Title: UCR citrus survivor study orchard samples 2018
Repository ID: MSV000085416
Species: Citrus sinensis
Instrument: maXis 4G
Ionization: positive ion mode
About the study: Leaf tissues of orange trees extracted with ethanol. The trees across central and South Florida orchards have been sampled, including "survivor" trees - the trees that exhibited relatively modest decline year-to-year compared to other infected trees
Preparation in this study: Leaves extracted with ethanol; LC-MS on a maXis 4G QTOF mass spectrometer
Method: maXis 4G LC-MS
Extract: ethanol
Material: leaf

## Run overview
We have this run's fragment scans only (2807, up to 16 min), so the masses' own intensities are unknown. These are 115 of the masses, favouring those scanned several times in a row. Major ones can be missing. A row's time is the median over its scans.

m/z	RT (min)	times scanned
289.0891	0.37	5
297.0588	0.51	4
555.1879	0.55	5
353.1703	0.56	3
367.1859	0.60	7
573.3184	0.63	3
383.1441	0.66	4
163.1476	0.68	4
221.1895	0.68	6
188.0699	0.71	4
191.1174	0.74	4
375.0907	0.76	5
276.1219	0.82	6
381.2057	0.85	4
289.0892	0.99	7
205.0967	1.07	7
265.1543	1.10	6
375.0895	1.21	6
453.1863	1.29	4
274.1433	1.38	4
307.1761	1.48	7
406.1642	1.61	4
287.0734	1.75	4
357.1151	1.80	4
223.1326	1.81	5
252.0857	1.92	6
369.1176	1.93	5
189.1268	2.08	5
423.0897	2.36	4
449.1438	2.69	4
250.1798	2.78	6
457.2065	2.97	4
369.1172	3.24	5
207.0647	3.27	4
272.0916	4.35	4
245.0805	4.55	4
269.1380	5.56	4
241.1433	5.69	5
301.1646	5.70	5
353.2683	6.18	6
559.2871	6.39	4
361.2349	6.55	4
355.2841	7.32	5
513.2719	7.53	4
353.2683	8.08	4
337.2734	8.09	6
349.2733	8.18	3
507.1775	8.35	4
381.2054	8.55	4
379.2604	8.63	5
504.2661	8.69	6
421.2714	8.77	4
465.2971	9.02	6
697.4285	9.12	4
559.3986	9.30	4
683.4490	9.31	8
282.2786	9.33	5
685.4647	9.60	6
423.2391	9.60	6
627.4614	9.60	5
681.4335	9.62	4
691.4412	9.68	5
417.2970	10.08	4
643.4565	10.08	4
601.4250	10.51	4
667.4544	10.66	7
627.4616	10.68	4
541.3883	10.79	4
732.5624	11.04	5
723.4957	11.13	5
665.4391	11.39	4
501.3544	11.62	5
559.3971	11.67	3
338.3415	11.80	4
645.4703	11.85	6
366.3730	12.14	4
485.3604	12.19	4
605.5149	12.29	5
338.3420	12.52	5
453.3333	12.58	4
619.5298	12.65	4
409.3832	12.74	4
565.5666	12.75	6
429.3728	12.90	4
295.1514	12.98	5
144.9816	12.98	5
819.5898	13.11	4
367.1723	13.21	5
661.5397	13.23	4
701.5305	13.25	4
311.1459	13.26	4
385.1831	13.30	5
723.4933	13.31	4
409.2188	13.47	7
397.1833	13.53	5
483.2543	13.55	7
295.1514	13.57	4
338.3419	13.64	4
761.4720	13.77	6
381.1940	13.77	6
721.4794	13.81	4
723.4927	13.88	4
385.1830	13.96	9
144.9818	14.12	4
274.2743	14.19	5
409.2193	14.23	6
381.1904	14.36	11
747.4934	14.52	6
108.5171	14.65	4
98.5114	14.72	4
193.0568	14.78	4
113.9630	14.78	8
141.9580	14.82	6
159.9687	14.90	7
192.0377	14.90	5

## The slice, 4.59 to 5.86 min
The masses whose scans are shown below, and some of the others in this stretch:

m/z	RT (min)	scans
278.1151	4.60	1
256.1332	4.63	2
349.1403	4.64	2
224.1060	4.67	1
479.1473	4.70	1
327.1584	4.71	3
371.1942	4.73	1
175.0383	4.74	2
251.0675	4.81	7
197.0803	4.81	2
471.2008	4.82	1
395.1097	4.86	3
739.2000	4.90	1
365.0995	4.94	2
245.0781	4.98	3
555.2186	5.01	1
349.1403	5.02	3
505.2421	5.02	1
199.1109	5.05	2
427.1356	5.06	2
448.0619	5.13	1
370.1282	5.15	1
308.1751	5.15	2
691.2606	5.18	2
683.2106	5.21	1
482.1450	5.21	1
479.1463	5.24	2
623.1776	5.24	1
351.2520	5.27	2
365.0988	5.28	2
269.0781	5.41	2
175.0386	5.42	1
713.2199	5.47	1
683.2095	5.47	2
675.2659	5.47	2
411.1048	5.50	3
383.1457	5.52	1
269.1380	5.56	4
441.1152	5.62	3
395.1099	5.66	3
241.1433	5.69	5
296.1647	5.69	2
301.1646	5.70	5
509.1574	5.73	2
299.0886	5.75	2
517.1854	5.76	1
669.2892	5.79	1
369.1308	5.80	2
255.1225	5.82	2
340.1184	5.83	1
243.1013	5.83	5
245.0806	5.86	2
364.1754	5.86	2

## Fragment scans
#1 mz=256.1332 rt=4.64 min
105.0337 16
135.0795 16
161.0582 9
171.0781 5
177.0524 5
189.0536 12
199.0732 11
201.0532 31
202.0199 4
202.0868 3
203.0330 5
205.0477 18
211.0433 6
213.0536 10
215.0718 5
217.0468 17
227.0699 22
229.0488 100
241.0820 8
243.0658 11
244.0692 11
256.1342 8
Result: Probably not a sample metabolite as such: calcium adduct ion, CaC10H22N3O2+.

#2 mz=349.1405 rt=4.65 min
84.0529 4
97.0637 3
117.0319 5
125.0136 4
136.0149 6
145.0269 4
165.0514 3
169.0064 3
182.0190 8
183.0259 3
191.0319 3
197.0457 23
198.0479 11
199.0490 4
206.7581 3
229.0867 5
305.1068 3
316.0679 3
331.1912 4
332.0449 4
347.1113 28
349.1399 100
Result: Tentative composition C20H22NaO4+. Another ion of the same compound would help confirm this.

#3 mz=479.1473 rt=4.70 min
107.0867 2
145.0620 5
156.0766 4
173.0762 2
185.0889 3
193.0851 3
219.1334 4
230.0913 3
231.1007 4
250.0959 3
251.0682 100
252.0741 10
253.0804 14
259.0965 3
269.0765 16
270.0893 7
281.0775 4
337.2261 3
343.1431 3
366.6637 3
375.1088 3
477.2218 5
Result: Tentative composition C28H24NaO6+. This scan alone may not settle the call.

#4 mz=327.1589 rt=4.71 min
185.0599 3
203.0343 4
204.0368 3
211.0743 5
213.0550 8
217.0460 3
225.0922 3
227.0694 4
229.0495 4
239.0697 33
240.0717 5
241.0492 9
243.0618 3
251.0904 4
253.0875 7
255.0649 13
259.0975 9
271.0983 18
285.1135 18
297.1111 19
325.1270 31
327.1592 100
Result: Tentative composition C20H23O4+. This scan alone may not settle the call.

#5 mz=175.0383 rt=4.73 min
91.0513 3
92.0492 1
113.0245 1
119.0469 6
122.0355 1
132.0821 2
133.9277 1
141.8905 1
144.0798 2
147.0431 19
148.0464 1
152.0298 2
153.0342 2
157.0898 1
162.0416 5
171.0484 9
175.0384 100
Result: Tentative composition C10H7O3+.

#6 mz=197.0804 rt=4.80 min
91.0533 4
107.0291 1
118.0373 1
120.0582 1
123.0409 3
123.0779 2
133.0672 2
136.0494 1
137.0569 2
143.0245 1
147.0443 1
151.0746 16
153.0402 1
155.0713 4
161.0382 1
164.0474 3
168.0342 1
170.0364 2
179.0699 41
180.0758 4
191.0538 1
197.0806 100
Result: Likely formula C10H12O4 ([M+H]+, ion C10H13O4+). This scan alone may not settle the call.
Annotated peaks: 197.0806: C10H13O4+ precursor; 179.0699: C10H11O3+ (loss of H2O); 151.0746: C9H11O2+ (loss of CH2O2); 91.0533: C7H7+
Possible structures for C10H12O4 [M+H]+ (probability): Xanthoxylin, COc1cc(O)c(C(C)=O)c(OC)c1, p=0.23; Ebracteolata cpd B, COc1cc(O)c(C)c(O)c1C(C)=O, p=0.09; 2',6'-Dimethoxy-4'-hydroxyacetophenone, COc1cc(O)cc(OC)c1C(C)=O, p=0.08; COc1cc(O)c(C(C)=O)c(O)c1C, p=0.08; none of these, p=0.52

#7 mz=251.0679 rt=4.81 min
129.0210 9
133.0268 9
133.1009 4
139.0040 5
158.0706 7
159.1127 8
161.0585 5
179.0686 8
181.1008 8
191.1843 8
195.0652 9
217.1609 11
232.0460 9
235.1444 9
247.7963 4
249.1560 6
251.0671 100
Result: Ion formula C14H12NaO3+; adduct and structure open. Another ion of the same compound would help confirm this.

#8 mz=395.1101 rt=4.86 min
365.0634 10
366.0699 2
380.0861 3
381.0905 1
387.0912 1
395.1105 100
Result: Ion formula C20H20NaO7+; adduct and structure open.

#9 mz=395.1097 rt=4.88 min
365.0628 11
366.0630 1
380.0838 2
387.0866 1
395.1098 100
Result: [M+Na]+ of C20H20O7; probably Tangeritin, COc1ccc(-c2cc(=O)c3c(OC)c(OC)c(OC)c(OC)c3o2)cc1 or a near isomer. Likely class: Flavonoids.
Annotated peaks: 395.1098: C20H20NaO7+ precursor; 380.0838: C19H17NaO7+•; 365.0628: C18H14NaO7+ (loss of C2H6)
Possible structures for C20H20O7 [M+Na]+ (probability): Tangeritin, COc1ccc(-c2cc(=O)c3c(OC)c(OC)c(OC)c(OC)c3o2)cc1, p=0.34; 5,6,7,8-tetramethoxy-2-(2-methoxyphenyl)chromen-4-one, COc1ccccc1-c1cc(=O)c2c(OC)c(OC)c(OC)c(OC)c2o1, p=0.05; Sinensetin, COc1ccc(-c2cc(=O)c3c(OC)c(OC)c(OC)cc3o2)cc1OC, p=0.04; none of these, p=0.57

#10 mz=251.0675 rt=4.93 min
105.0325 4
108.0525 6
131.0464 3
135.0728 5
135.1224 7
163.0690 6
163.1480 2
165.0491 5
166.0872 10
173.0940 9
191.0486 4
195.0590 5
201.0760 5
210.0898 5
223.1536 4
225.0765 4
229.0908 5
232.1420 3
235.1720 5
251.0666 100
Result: Ion formula C14H12NaO3+; adduct and structure open. Another ion of the same compound would help confirm this.

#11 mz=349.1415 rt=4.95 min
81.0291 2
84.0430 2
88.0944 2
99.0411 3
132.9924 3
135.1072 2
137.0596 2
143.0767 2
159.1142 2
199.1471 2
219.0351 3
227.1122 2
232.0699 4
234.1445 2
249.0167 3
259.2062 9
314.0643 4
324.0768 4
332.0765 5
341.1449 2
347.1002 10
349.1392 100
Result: Tentative composition C20H22NaO4+. Another ion of the same compound would help confirm this.

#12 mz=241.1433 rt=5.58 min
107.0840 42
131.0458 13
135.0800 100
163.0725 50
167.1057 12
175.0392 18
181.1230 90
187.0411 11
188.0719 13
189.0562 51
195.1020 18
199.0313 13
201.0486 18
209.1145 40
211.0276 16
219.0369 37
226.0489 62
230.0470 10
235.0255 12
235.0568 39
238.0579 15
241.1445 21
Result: Tentative composition C13H21O4+. Much of the strong signal is not assigned to this ion.

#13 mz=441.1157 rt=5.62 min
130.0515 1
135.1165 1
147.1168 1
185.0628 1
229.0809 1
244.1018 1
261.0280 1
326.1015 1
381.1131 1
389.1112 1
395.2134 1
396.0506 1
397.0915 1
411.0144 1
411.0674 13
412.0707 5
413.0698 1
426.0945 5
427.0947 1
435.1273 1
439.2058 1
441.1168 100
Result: Low-mass fragments fit 147.1168 C11H15+, 135.1165 C10H15+.

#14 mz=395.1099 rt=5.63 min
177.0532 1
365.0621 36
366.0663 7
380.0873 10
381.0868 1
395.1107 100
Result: [M+Na]+ of C20H20O7; probably Tangeritin, COc1ccc(-c2cc(=O)c3c(OC)c(OC)c(OC)c(OC)c3o2)cc1 or a near isomer. Likely class: Flavonoids.
Annotated peaks: 395.1107: C20H20NaO7+ precursor; 365.0621: C18H14NaO7+ (loss of C2H6)
Possible structures for C20H20O7 [M+Na]+ (probability): Tangeritin, COc1ccc(-c2cc(=O)c3c(OC)c(OC)c(OC)c(OC)c3o2)cc1, p=0.40; 5,6,7,8-tetramethoxy-2-(2-methoxyphenyl)chromen-4-one, COc1ccccc1-c1cc(=O)c2c(OC)c(OC)c(OC)c(OC)c2o1, p=0.05; Sinensetin, COc1ccc(-c2cc(=O)c3c(OC)c(OC)c(OC)cc3o2)cc1OC, p=0.04; none of these, p=0.51

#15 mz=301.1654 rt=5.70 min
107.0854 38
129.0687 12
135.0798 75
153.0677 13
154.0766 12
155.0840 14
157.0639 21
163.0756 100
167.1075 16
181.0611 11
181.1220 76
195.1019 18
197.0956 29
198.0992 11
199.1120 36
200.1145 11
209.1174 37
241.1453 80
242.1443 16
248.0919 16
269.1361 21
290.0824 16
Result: Likely formula C15H24O6 ([M+H]+, ion C15H25O6+). This scan alone may not settle the call.
Annotated peaks: 209.1174: C12H17O3+ (loss of C3H8O3); 199.1120: C14H15O+; 197.0956: C14H13O+; 181.1220: C11H17O2+; 163.0756: C10H11O2+; 157.0639: C11H9O+; 155.0840: C12H11+; 154.0766: C12H10+•; 135.0798: C9H11O+; 129.0687: C10H9+; 107.0854: C8H11+

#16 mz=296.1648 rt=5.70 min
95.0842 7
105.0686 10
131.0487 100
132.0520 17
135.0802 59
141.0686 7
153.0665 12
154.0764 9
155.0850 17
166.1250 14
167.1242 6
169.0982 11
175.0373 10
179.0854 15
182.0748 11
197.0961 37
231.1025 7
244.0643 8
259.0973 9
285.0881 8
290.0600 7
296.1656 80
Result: Ranked ion formulas (unconfirmed): C19H22NO2+ 0.52. If right, neutral C19H21NO2, [M+H]+. Assuming C19H22NO2+: peaks explained: 197.0961 C14H13O+, 179.0854 C14H11+, 155.0850 C12H11+, 141.0686 C11H9+, 135.0802 C9H11O+, 131.0487 C9H7O+, 105.0686 C8H9+.

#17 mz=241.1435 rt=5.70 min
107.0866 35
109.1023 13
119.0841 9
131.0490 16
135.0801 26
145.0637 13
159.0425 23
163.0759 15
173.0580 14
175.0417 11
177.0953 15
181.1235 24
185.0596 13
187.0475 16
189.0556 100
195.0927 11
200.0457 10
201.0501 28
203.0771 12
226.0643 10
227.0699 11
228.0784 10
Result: Tentative composition C13H21O4+. This scan alone may not settle the call. Much of the strong signal is not assigned to this ion.

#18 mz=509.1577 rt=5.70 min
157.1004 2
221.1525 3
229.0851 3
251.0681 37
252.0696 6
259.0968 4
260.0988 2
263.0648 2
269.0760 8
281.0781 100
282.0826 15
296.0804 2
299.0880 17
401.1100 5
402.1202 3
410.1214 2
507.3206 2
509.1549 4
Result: Ranked ion formulas (unconfirmed): C23H29N2O9S+ 0.31.

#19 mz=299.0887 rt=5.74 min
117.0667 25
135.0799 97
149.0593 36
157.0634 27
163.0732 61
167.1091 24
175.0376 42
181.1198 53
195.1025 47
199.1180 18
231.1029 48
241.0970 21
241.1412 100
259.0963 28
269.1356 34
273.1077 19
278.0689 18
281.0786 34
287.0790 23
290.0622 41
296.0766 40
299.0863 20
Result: Tentative composition C15H16NaO5+. Much of the strong signal is not assigned to this ion.

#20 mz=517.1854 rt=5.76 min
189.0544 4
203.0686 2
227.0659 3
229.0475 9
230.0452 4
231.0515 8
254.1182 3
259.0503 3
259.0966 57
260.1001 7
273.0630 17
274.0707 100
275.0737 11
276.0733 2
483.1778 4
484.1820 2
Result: Tentative composition C30H29O8+. Another ion of the same compound would help confirm this.

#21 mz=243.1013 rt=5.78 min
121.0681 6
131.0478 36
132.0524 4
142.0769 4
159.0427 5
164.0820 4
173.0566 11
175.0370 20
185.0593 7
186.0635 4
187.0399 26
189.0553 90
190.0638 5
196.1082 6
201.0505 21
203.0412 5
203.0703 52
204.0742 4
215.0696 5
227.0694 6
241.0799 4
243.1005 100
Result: Ion formula C15H15O3+; adduct and structure open. This scan alone may not settle the call.

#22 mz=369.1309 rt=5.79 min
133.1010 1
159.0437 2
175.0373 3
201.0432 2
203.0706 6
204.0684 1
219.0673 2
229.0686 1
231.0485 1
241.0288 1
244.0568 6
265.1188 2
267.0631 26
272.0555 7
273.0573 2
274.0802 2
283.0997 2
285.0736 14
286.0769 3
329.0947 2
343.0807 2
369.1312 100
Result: Likely formula C19H22O6 ([M+Na]+, ion C19H22NaO6+). Likely class: Coumarins and derivatives.
Annotated peaks: 369.1312: C19H22NaO6+ precursor; 285.0736: C16H13O5+; 267.0631: C16H11O4+; 265.1188: C16H18NaO2+; 159.0437: C10H7O2+; 133.1010: C10H13+

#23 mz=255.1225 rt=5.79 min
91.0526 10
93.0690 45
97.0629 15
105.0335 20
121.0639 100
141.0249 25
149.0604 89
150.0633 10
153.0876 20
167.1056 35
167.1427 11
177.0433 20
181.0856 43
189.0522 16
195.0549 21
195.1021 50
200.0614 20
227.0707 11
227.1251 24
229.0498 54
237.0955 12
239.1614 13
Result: Tentative composition C13H19O5+.

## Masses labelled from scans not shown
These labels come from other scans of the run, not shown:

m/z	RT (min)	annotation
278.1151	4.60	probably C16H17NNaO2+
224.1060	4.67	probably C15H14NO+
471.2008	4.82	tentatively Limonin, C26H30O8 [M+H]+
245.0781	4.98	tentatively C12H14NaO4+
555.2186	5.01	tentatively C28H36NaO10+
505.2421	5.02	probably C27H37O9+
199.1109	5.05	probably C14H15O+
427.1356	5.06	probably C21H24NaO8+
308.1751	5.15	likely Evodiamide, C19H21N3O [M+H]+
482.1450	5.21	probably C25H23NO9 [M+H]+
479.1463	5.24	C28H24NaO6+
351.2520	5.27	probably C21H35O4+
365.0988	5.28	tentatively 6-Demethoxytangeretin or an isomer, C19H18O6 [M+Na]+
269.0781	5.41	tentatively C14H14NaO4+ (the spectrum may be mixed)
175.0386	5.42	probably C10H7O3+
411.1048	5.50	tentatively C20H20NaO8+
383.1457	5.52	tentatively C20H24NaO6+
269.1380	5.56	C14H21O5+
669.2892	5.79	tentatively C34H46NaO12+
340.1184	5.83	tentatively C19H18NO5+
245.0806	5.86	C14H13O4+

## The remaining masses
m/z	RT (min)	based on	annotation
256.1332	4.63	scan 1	probably a calcium adduct ion
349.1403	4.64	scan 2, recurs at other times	tentatively C20H22NaO4+ (perhaps background, or a peak's tail)
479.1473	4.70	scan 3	tentatively C28H24NaO6+
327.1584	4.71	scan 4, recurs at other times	tentatively C20H23O4+ (perhaps background, or a peak's tail)
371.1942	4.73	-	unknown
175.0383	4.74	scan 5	tentatively C10H7O3+
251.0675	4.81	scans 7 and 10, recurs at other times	probably C14H12NaO3+ (perhaps background, or a peak's tail)
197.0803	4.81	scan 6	probably C10H12O4 [M+H]+
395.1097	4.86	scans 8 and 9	likely Tangeritin or an isomer, C20H20O7 [M+Na]+
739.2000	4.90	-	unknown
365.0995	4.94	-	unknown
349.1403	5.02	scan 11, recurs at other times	tentatively C20H22NaO4+ (perhaps background, or a peak's tail)
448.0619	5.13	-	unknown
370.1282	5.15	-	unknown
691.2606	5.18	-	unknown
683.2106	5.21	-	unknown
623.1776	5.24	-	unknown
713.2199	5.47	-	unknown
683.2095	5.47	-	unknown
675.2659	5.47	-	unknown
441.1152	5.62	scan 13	unknown
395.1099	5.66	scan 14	likely Tangeritin or an isomer, C20H20O7 [M+Na]+
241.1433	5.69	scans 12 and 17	tentatively C13H21O4+ (the spectrum may be mixed)
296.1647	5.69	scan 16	unknown
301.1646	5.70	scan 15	probably C15H24O6 [M+H]+
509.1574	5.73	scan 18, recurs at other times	unknown (perhaps background, or a peak's tail)
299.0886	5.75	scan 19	tentatively C15H16NaO5+ (the spectrum may be mixed)
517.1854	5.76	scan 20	tentatively C30H29O8+
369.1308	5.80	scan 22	probably C19H22O6 [M+Na]+
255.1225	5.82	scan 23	tentatively C13H19O5+
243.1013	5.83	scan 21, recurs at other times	probably C15H15O3+ (perhaps background, or a peak's tail)
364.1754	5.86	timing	probably [M+NH4]+ of the molecule that gives 369.1308 (C19H22O6)

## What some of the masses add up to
- At 5.80 min, 2 masses probably come from one molecule, C19H22O6: 369.1308 [M+Na]+ and 364.1754 [M+NH4]+.